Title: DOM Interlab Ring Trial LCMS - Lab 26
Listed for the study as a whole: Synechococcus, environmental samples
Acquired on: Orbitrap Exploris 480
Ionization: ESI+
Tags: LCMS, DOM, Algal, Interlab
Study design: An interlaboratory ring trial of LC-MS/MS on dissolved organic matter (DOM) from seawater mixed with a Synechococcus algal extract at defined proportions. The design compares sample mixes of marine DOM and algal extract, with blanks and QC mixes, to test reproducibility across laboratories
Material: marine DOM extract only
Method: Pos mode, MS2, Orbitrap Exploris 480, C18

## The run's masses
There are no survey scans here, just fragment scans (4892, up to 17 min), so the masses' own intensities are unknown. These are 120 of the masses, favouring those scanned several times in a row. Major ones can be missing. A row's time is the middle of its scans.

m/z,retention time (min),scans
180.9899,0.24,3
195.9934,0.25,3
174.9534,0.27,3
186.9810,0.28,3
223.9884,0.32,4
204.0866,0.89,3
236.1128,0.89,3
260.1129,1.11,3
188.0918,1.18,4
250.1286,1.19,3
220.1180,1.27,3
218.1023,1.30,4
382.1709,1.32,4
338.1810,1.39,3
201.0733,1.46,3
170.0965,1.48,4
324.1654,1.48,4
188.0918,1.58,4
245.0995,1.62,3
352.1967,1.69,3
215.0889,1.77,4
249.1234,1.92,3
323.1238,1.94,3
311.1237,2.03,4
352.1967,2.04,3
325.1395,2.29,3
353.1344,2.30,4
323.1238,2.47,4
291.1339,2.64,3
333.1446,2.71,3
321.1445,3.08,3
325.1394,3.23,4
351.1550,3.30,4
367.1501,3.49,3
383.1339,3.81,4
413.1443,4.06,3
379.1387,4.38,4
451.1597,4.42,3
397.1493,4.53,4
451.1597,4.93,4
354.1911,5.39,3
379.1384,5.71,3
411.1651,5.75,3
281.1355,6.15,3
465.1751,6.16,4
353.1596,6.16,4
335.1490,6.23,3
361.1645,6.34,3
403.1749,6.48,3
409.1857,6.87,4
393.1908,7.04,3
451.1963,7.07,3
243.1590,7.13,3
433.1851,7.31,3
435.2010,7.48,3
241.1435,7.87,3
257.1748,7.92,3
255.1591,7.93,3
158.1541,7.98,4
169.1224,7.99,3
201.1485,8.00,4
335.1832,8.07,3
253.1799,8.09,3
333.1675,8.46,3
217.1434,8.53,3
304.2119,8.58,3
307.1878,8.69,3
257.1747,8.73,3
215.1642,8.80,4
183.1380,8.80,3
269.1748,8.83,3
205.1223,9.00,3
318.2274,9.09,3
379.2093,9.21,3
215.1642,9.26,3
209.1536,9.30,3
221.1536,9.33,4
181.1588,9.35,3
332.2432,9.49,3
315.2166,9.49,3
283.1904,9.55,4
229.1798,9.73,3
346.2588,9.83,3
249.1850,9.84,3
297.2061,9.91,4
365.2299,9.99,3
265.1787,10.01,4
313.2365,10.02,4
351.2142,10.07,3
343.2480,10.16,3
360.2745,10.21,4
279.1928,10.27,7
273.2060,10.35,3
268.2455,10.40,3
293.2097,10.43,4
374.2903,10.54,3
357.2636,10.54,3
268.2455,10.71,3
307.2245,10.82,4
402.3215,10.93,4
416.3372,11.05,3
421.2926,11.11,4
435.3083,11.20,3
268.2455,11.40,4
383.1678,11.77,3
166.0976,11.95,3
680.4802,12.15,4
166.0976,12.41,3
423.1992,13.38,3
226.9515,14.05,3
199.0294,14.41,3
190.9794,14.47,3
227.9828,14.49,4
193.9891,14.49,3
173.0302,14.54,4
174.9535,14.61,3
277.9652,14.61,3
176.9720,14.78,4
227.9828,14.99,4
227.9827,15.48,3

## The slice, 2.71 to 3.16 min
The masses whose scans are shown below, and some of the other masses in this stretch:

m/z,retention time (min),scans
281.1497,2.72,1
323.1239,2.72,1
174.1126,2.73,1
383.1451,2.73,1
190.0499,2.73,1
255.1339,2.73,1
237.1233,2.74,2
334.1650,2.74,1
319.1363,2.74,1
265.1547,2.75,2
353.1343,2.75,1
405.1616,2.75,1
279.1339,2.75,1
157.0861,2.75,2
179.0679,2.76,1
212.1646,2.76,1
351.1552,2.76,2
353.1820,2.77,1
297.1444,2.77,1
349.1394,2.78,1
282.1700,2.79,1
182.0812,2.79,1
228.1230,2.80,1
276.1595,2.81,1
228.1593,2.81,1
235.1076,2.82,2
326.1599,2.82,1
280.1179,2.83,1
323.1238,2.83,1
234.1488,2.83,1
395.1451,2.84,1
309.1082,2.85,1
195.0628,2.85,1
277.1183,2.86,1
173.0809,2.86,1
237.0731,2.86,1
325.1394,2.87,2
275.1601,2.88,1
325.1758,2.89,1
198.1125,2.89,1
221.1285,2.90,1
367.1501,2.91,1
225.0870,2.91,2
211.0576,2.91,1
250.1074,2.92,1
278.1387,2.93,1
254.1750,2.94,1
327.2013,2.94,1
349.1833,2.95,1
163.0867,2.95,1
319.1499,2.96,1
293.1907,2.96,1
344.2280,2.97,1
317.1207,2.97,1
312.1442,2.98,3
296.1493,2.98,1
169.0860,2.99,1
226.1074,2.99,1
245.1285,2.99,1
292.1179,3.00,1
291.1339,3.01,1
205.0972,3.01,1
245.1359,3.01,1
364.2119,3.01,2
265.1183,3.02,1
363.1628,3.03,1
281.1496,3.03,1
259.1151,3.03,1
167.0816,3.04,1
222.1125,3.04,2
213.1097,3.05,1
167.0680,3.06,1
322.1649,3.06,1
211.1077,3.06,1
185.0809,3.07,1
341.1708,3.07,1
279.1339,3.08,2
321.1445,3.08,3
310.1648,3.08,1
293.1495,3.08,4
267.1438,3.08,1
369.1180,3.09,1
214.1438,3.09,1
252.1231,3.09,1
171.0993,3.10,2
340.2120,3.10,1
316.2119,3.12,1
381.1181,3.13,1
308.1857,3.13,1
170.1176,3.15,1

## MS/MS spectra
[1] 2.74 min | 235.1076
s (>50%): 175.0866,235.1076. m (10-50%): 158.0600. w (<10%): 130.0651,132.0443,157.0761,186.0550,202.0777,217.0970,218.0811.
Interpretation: Composition C12H15N2O3+; not identified further. (p = 1.00).
Assigned peaks: m/z 130.0651 C9H8N+ | m/z 132.0443 C8H6NO+ | m/z 157.0761 C10H9N2+ loss of C2H6O3 | m/z 158.0600 C10H8NO+ loss of C2H7NO2 | m/z 175.0866 C10H11N2O+ loss of C2H4O2 | m/z 217.0970 C12H13N2O2+ loss of H2O | m/z 218.0811 C12H12NO3+ loss of NH3 | m/z 235.1076 C12H15N2O3+ (precursor)

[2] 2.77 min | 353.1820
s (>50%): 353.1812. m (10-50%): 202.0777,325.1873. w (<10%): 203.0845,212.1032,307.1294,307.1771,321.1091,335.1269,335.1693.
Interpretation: Ion formula probably C16H25N4O5+.

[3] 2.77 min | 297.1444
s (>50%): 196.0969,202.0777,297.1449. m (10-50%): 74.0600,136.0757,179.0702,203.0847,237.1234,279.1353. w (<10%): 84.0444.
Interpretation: Ion C14H21N2O5+, likely [M+H]+ of C14H20N2O5; structure open. (p = 0.93). Class: Carboxylic acids and derivatives.
Assigned peaks: m/z 74.0600 C3H8NO+ | m/z 84.0444 C4H6NO+ | m/z 136.0757 C8H10NO+ | m/z 179.0702 C10H11O3+ | m/z 196.0969 C10H14NO3+ | m/z 237.1234 C12H17N2O3+ loss of C2H4O2 | m/z 297.1449 C14H21N2O5+ (precursor)

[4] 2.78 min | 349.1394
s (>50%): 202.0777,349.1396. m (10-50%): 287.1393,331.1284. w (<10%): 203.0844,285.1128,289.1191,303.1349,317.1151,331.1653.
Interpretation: Ion formula probably C17H21N2O6+. This ion alone may not settle the call. (p = 0.52).
Assigned peaks: m/z 287.1393 C16H19N2O3+ loss of CH2O3 | m/z 289.1191 C15H17N2O4+ loss of C2H4O2 | m/z 303.1349 C16H19N2O4+ loss of CH2O2 | m/z 331.1284 C17H19N2O5+ loss of H2O | m/z 349.1396 C17H21N2O6+ (precursor)

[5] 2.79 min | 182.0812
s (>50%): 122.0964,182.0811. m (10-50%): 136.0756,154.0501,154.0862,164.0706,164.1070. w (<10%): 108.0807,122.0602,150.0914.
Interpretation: Composition C9H12NO3+; not identified further. (p = 0.99).
Assigned peaks: m/z 108.0807 C7H10N+ loss of C2H2O3 | m/z 122.0602 C7H8NO+ loss of C2H4O2 | m/z 136.0756 C8H10NO+ loss of CH2O2 | m/z 154.0501 C7H8NO3+ loss of C2H4 | m/z 154.0862 C8H12NO2+ loss of CO | m/z 164.0706 C9H10NO2+ loss of H2O | m/z 182.0811 C9H12NO3+ (precursor)

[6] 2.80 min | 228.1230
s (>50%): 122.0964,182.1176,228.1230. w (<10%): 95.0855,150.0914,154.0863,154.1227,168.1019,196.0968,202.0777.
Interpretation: Ion C11H18NO4+, likely [M+H]+ of C11H17NO4; structure open. (p = 0.90). Class: Carboxylic acids and derivatives.
Candidates for C11H17NO4 [M+H]+, with the chance of each: 15% C=C(C)C1CNC(C(=O)O)C1CC(=O)OC (in silico) | 85% not listed
Assigned peaks: m/z 95.0855 C7H11+ | m/z 122.0964 C8H12N+ | m/z 150.0914 C9H12NO+ loss of C2H6O3 | m/z 154.0863 C8H12NO2+ loss of C3H6O2 | m/z 154.1227 C9H16NO+ loss of C2H2O3 | m/z 168.1019 C9H14NO2+ loss of C2H4O2 | m/z 182.1176 C10H16NO2+ loss of CH2O2 | m/z 196.0968 C10H14NO3+ loss of CH4O | m/z 228.1230 C11H18NO4+ (precursor)

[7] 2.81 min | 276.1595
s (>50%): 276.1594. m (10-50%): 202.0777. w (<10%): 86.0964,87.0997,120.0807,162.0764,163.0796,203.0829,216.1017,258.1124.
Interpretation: Probably not a sample metabolite as such: calcium adduct ion, CaC10H26N3O3+. (p = 0.57)

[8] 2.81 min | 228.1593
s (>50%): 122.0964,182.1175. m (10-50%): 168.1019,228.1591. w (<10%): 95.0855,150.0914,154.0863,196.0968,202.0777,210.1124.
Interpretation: Ion C12H22NO3+, likely [M+H]+ of C12H21NO3; structure open. (p = 0.82).
Assigned peaks: m/z 95.0855 C7H11+ | m/z 122.0964 C8H12N+ | m/z 150.0914 C9H12NO+ | m/z 154.0863 C8H12NO2+ loss of C4H10O | m/z 168.1019 C9H14NO2+ loss of C3H8O | m/z 182.1175 C10H16NO2+ loss of C2H6O | m/z 228.1591 C12H22NO3+ (precursor)

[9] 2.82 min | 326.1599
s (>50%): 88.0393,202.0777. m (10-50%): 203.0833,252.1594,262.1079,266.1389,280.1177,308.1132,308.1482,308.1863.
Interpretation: Ion formula probably C16H24NO6+. The call may need more than this one scan.

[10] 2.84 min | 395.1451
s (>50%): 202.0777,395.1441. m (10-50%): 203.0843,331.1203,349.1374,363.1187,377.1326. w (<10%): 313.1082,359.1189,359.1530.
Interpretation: Mass differences fit CH4O to 363.1187.

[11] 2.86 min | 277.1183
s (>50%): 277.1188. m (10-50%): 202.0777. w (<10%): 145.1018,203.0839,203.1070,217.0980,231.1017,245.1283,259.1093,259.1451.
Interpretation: Ion formula probably C14H17N2O4+.

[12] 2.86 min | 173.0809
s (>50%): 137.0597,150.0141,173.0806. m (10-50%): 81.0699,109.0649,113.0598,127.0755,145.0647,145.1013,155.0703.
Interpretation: Composition C8H13O4+; not identified further. (p = 0.99).
Assigned peaks: m/z 81.0699 C6H9+ loss of C2H4O4 | m/z 109.0649 C7H9O+ loss of CH2O2 + H2O | m/z 113.0598 C6H9O2+ loss of C2H4O2 | m/z 127.0755 C7H11O2+ loss of CH2O2 | m/z 137.0597 C8H9O2+ loss of 2 H2O | m/z 155.0703 C8H11O3+ loss of H2O | m/z 173.0806 C8H13O4+ (precursor)

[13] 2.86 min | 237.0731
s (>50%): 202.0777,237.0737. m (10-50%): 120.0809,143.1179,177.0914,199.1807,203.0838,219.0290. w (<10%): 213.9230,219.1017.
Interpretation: No confident match or formula.

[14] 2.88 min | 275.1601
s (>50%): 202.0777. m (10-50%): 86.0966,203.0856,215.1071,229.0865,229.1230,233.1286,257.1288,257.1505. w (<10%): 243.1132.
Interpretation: Ion formula probably C12H23N2O5+. This ion alone may not settle the call.

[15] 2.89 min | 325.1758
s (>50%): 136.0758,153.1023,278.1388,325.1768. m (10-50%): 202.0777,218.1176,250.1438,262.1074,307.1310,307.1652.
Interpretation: Composition C16H25N2O5+; not identified further. (p = 0.98).
Assigned peaks: m/z 136.0758 C8H10NO+ | m/z 153.1023 C8H13N2O+ | m/z 218.1176 C13H16NO2+ | m/z 250.1438 C14H20NO3+ loss of C2H5NO2 | m/z 262.1074 C14H16NO4+ | m/z 278.1388 C15H20NO4+ loss of CH5NO | m/z 307.1652 C16H23N2O4+ loss of H2O | m/z 325.1768 C16H25N2O5+ (precursor)

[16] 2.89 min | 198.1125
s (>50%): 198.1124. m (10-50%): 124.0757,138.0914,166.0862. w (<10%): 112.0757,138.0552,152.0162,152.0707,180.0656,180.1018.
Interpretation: Composition C10H16NO3+; not identified further. (p = 1.00).
Assigned peaks: m/z 112.0757 C6H10NO+ loss of C4H6O2 | m/z 124.0757 C7H10NO+ loss of C3H6O2 | m/z 138.0552 C7H8NO2+ loss of C3H8O | m/z 138.0914 C8H12NO+ loss of C2H4O2 | m/z 152.0707 C8H10NO2+ loss of C2H6O | m/z 166.0862 C9H12NO2+ loss of CH4O | m/z 180.1018 C10H14NO2+ loss of H2O | m/z 198.1124 C10H16NO3+ (precursor)

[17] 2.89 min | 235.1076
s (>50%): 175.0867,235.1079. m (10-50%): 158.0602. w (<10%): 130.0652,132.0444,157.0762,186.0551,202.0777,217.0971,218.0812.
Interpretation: Composition C12H15N2O3+; not identified further. (p = 1.00).
Assigned peaks: m/z 130.0652 C9H8N+ | m/z 132.0444 C8H6NO+ | m/z 157.0762 C10H9N2+ loss of C2H6O3 | m/z 158.0602 C10H8NO+ loss of C2H7NO2 | m/z 175.0867 C10H11N2O+ loss of C2H4O2 | m/z 217.0971 C12H13N2O2+ loss of H2O | m/z 218.0812 C12H12NO3+ loss of NH3 | m/z 235.1079 C12H15N2O3+ (precursor)

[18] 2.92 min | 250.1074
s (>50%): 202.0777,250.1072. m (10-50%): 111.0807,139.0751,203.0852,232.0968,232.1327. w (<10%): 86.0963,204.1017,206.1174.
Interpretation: Ion formula probably C13H16NO4+.

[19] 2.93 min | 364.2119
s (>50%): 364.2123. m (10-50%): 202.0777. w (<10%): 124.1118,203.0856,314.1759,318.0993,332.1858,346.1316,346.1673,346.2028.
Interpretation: Mass differences fit CH4O to 332.1858. Formula candidates: C20H30NO5+, score 0.73. Top candidate: [M+H]+ of C20H29NO5. Assuming C20H30NO5+: peaks explained: 332.1858 C19H26NO4+, 314.1759 C19H24NO3+, 124.1118 C8H14N+.

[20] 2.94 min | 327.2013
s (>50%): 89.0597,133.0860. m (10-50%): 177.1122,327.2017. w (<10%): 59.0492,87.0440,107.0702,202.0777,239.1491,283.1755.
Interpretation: Composition C14H31O8+; not identified further. (p = 1.00). Class: Organooxygen compounds.
Assigned peaks: m/z 89.0597 C4H9O2+ | m/z 133.0860 C6H13O3+ | m/z 177.1122 C8H17O4+ | m/z 327.2017 C14H31O8+ (precursor)

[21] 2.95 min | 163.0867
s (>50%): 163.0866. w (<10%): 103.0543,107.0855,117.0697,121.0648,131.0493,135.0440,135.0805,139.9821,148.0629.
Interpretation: Ion C9H11N2O+, likely [M+H]+ of C9H10N2O; structure open. (p = 0.86).
Assigned peaks: m/z 103.0543 C8H7+ loss of CH4N2O | m/z 107.0855 C8H11+ loss of CN2O | m/z 121.0648 C8H9O+ loss of CH2N2 | m/z 148.0629 C8H8N2O+• | m/z 163.0866 C9H11N2O+ (precursor)

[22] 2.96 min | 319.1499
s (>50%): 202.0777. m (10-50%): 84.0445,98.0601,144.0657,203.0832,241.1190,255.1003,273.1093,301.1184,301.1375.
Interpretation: Ion formula probably C13H23N2O7+. The call may need more than this one scan.

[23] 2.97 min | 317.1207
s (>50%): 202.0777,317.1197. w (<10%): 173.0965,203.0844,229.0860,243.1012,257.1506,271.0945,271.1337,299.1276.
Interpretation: Probably not a sample metabolite as such: calcium adduct ion, CaC12H25N2O3S+. (p = 0.64)

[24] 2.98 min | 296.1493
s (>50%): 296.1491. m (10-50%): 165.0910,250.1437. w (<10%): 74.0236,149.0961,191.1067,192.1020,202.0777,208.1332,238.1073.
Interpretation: Ion C15H22NO5+, likely [M+H]+ of C15H21NO5; structure open. (p = 0.88).
Assigned peaks: m/z 74.0236 C2H4NO2+ | m/z 149.0961 C10H13O+ | m/z 165.0910 C10H13O2+ | m/z 191.1067 C12H15O2+ | m/z 192.1020 C11H14NO2+ | m/z 208.1332 C12H18NO2+ loss of C3H4O3 | m/z 238.1073 C12H16NO4+ loss of C3H6O | m/z 250.1437 C14H20NO3+ loss of CH2O2 | m/z 296.1491 C15H22NO5+ (precursor)

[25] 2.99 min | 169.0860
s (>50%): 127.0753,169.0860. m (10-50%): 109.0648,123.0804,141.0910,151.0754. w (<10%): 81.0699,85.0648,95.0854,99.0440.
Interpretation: Ion C9H13O3+, likely [M+H]+ of C9H12O3; structure open. (p = 0.92).
Candidates for C9H12O3 [M+H]+, with the chance of each: 6% 3-methyl-4,7-dioxooct-2-enal, CC(=O)CCC(=O)C(C)=CC=O | 5% 3-acetyl-4-methylhex-3-ene-2,5-dione, CC(=O)C(C)=C(C(C)=O)C(C)=O | 4% 4-acetylhept-3-ene-2,6-dione, CC(=O)C=C(CC(C)=O)C(C)=O | 4% CC(=O)C1=C(C)OC2OCCC12 | 81% not listed
Assigned peaks: m/z 81.0699 C6H9+ loss of C3H4O3 | m/z 85.0648 C5H9O+ loss of C4H4O2 | m/z 95.0854 C7H11+ loss of C2H2O3 | m/z 99.0440 C5H7O2+ loss of C4H6O | m/z 109.0648 C7H9O+ loss of C2H4O2 | m/z 123.0804 C8H11O+ loss of CH2O2 | m/z 127.0753 C7H11O2+ loss of C2H2O | m/z 141.0910 C8H13O2+ loss of CO | m/z 151.0754 C9H11O2+ loss of H2O | m/z 169.0860 C9H13O3+ (precursor)

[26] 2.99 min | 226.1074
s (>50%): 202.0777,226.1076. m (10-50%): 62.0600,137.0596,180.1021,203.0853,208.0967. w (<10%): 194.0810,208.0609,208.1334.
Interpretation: Ion C11H16NO4+, likely [M+H]+ of C11H15NO4; structure open.

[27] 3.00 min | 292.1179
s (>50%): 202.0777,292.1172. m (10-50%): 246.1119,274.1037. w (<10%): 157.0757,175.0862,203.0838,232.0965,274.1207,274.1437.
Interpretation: Composition C15H18NO5+; not identified further. This scan alone may not settle the call.

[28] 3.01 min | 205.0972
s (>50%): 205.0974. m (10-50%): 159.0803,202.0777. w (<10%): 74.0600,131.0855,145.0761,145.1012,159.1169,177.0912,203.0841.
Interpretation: Ion formula probably C11H13N2O2+.

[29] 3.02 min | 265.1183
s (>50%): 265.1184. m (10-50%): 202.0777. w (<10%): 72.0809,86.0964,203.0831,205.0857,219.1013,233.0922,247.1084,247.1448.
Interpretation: Ion formula probably C13H17N2O4+. (p = 0.88).
Assigned peaks: m/z 72.0809 C4H10N+ | m/z 86.0964 C5H12N+ | m/z 205.0857 C12H13O3+ loss of CH4N2O | m/z 233.0922 C12H13N2O3+ loss of CH4O | m/z 247.1084 C13H15N2O3+ loss of H2O | m/z 265.1184 C13H17N2O4+ (precursor)

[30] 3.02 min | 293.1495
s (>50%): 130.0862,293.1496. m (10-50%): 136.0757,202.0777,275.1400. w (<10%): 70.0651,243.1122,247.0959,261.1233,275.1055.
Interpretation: Composition C15H21N2O4+; not identified further. (p = 0.99). Class: Carboxylic acids and derivatives.
Assigned peaks: m/z 70.0651 C4H8N+ | m/z 130.0862 C6H12NO2+ | m/z 136.0757 C8H10NO+ | m/z 243.1122 C14H15N2O2+ | m/z 247.0959 C14H15O4+ loss of CH6N2 | m/z 261.1233 C14H17N2O3+ loss of CH4O | m/z 275.1400 C15H19N2O3+ loss of H2O | m/z 293.1496 C15H21N2O4+ (precursor)

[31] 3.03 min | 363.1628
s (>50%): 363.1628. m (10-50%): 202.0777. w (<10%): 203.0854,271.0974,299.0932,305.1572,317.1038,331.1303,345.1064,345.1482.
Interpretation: Probably not a sample metabolite as such: calcium adduct ion, CaC14H31N2O4S+. (p = 0.64)

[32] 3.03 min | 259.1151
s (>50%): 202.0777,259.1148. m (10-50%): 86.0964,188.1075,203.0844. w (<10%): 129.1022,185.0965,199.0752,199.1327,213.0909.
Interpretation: By mass alone: 129.1022 C6H13N2O+, 86.0964 C5H12N+. Possible markers: 86.0964 (leucine or isoleucine immonium).

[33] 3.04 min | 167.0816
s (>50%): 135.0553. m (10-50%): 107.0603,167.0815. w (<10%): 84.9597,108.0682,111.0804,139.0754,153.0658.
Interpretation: Ion C8H11N2O2+, likely [M+H]+ of C8H10N2O2; structure open. (p = 0.98).
Assigned peaks: m/z 107.0603 C6H7N2+ loss of C2H4O2 | m/z 135.0553 C7H7N2O+ loss of CH4O | m/z 167.0815 C8H11N2O2+ (precursor)

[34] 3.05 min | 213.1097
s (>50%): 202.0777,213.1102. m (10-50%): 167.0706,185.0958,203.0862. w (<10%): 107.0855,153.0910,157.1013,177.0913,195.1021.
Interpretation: By mass alone: 167.0706 C9H11O3+.

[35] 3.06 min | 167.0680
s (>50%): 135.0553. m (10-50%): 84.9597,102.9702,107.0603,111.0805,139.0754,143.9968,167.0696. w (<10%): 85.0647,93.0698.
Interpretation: By mass alone: 111.0805 C7H11O+, 107.0603 C6H7N2+, 85.0647 C5H9O+.

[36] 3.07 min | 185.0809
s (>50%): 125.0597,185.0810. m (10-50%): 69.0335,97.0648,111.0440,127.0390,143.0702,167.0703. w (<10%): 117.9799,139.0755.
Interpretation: Ion C9H13O4+, likely [M+H]+ of C9H12O4; structure open. (p = 0.78).
Assigned peaks: m/z 69.0335 C4H5O+ | m/z 97.0648 C6H9O+ loss of C3H4O3 | m/z 111.0440 C6H7O2+ loss of C3H6O2 | m/z 125.0597 C7H9O2+ loss of C2H4O2 | m/z 127.0390 C6H7O3+ loss of C3H6O | m/z 139.0755 C8H11O2+ loss of CH2O2 | m/z 143.0702 C7H11O3+ loss of C2H2O | m/z 167.0703 C9H11O3+ loss of H2O | m/z 185.0810 C9H13O4+ (precursor)

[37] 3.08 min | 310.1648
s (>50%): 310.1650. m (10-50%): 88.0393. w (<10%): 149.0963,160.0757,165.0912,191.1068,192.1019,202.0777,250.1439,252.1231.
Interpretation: Composition C16H24NO5+; not identified further. (p = 1.00).
Assigned peaks: m/z 88.0393 C3H6NO2+ | m/z 149.0963 C10H13O+ | m/z 160.0757 C10H10NO+ | m/z 165.0912 C10H13O2+ | m/z 191.1068 C12H15O2+ | m/z 192.1019 C11H14NO2+ | m/z 250.1439 C14H20NO3+ loss of C2H4O2 | m/z 252.1231 C13H18NO4+ loss of C3H6O | m/z 310.1650 C16H24NO5+ (precursor)

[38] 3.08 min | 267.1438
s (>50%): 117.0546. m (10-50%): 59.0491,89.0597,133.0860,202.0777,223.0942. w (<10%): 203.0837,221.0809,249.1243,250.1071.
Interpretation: By mass alone: 133.0860 C6H13O3+, 117.0546 C5H9O3+, 89.0597 C4H9O2+, 59.0491 C3H7O+. Possible markers: 133.0860 (polyethylene glycol unit), 89.0597 (polyethylene glycol unit).

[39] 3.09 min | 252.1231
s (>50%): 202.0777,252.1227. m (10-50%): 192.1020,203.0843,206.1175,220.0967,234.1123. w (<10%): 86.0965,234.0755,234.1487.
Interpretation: Ion C13H18NO4+, likely [M+H]+ of C13H17NO4; structure open.

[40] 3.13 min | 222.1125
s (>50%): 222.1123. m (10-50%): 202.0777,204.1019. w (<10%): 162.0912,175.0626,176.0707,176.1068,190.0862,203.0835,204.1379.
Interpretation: Composition C12H16NO3+; not identified further. (p = 0.99).
Assigned peaks: m/z 162.0912 C10H12NO+ loss of C2H4O2 | m/z 176.0707 C10H10NO2+ loss of C2H6O | m/z 176.1068 C11H14NO+ loss of CH2O2 | m/z 190.0862 C11H12NO2+ loss of CH4O | m/z 204.1019 C12H14NO2+ loss of H2O | m/z 222.1123 C12H16NO3+ (precursor)

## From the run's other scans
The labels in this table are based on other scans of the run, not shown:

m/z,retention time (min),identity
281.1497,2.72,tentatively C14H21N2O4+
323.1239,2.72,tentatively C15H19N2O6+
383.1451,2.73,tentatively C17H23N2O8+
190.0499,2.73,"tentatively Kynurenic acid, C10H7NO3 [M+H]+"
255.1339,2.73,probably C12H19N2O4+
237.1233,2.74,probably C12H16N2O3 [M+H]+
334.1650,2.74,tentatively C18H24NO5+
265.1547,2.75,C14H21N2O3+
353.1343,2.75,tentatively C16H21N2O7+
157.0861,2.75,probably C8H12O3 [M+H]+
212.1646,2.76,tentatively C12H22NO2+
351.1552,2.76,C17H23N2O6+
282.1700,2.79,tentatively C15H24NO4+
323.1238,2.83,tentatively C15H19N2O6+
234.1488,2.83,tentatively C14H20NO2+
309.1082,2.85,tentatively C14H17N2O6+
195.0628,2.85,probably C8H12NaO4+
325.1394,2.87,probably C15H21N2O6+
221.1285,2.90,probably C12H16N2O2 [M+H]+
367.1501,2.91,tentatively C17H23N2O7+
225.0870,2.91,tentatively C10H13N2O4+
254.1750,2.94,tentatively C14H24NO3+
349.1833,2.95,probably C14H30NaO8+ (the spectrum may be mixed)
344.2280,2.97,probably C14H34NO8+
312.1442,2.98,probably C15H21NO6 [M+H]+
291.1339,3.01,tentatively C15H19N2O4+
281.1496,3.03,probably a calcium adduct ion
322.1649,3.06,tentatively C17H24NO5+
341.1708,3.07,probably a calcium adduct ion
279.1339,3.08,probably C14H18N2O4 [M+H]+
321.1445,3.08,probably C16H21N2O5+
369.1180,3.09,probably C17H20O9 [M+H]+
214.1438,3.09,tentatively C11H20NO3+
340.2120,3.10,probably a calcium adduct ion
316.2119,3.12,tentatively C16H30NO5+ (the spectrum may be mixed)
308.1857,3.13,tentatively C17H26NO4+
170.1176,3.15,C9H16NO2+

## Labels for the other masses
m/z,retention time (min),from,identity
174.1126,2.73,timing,probably [M+NH4]+ of the molecule that gives 157.0861 (C8H12O3)
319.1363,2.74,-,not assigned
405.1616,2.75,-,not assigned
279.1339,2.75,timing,probably [M+H-H2O]+ of the molecule that gives 297.1444 (C14H20N2O5)
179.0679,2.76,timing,probably [M+Na]+ of the molecule that gives 157.0861 (C8H12O3)
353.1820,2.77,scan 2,tentatively C16H25N4O5+
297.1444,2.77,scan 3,probably C14H20N2O5 [M+H]+
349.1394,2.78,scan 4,tentatively C17H21N2O6+
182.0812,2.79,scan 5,C9H12NO3+
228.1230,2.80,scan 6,probably C11H17NO4 [M+H]+
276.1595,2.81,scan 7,probably a calcium adduct ion
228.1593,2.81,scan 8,probably C12H21NO3 [M+H]+
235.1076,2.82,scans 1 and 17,C12H15N2O3+
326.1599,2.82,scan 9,tentatively C16H24NO6+
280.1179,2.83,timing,probably [M+H-NH3]+ of the molecule that gives 297.1444 (C14H20N2O5)
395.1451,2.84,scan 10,not assigned
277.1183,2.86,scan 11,tentatively C14H17N2O4+
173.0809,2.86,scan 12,C8H13O4+
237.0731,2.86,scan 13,not assigned
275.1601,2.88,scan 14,tentatively C12H23N2O5+
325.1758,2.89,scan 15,C16H25N2O5+
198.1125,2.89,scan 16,C10H16NO3+
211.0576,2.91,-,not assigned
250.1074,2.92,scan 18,tentatively C13H16NO4+
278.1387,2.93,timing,probably [M+H-H2O]+ of the molecule that gives 296.1493 (C15H21NO5)
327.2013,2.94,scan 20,C14H31O8+
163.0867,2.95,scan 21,probably C9H10N2O [M+H]+
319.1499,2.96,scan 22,tentatively C13H23N2O7+
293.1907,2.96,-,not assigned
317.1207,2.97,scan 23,probably a calcium adduct ion
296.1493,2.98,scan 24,probably C15H21NO5 [M+H]+
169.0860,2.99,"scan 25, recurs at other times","probably C9H12O3 [M+H]+ (perhaps background, or a peak's tail)"
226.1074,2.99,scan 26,probably C11H15NO4 [M+H]+
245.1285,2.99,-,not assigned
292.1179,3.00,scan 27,probably C15H18NO5+
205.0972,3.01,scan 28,tentatively C11H13N2O2+
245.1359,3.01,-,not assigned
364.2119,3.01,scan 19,not assigned
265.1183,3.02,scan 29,tentatively C13H17N2O4+
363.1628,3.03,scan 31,probably a calcium adduct ion
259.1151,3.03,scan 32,not assigned
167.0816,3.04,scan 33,probably C8H10N2O2 [M+H]+
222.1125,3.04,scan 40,C12H16NO3+
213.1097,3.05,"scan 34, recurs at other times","not assigned (perhaps background, or a peak's tail)"
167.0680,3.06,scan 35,not assigned
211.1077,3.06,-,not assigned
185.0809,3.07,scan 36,probably C9H12O4 [M+H]+
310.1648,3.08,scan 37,C16H24NO5+
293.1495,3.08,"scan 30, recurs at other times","C15H21N2O4+ (perhaps background, or a peak's tail)"
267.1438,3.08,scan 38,not assigned
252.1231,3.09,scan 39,probably C13H17NO4 [M+H]+
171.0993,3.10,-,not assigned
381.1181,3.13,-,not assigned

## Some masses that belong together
- At 2.75 min, 3 masses probably come from one molecule, C8H12O3: 157.0861 [M+H]+, 179.0679 [M+Na]+ and 174.1126 [M+NH4]+.
- At 2.77 min, 3 masses probably come from one molecule, C14H20N2O5: 297.1444 [M+H]+, 279.1339 [M+H-H2O]+ and 280.1179 [M+H-NH3]+.
- At 2.98 min, 2 masses probably come from one molecule, C15H21NO5: 296.1493 [M+H]+ and 278.1387 [M+H-H2O]+.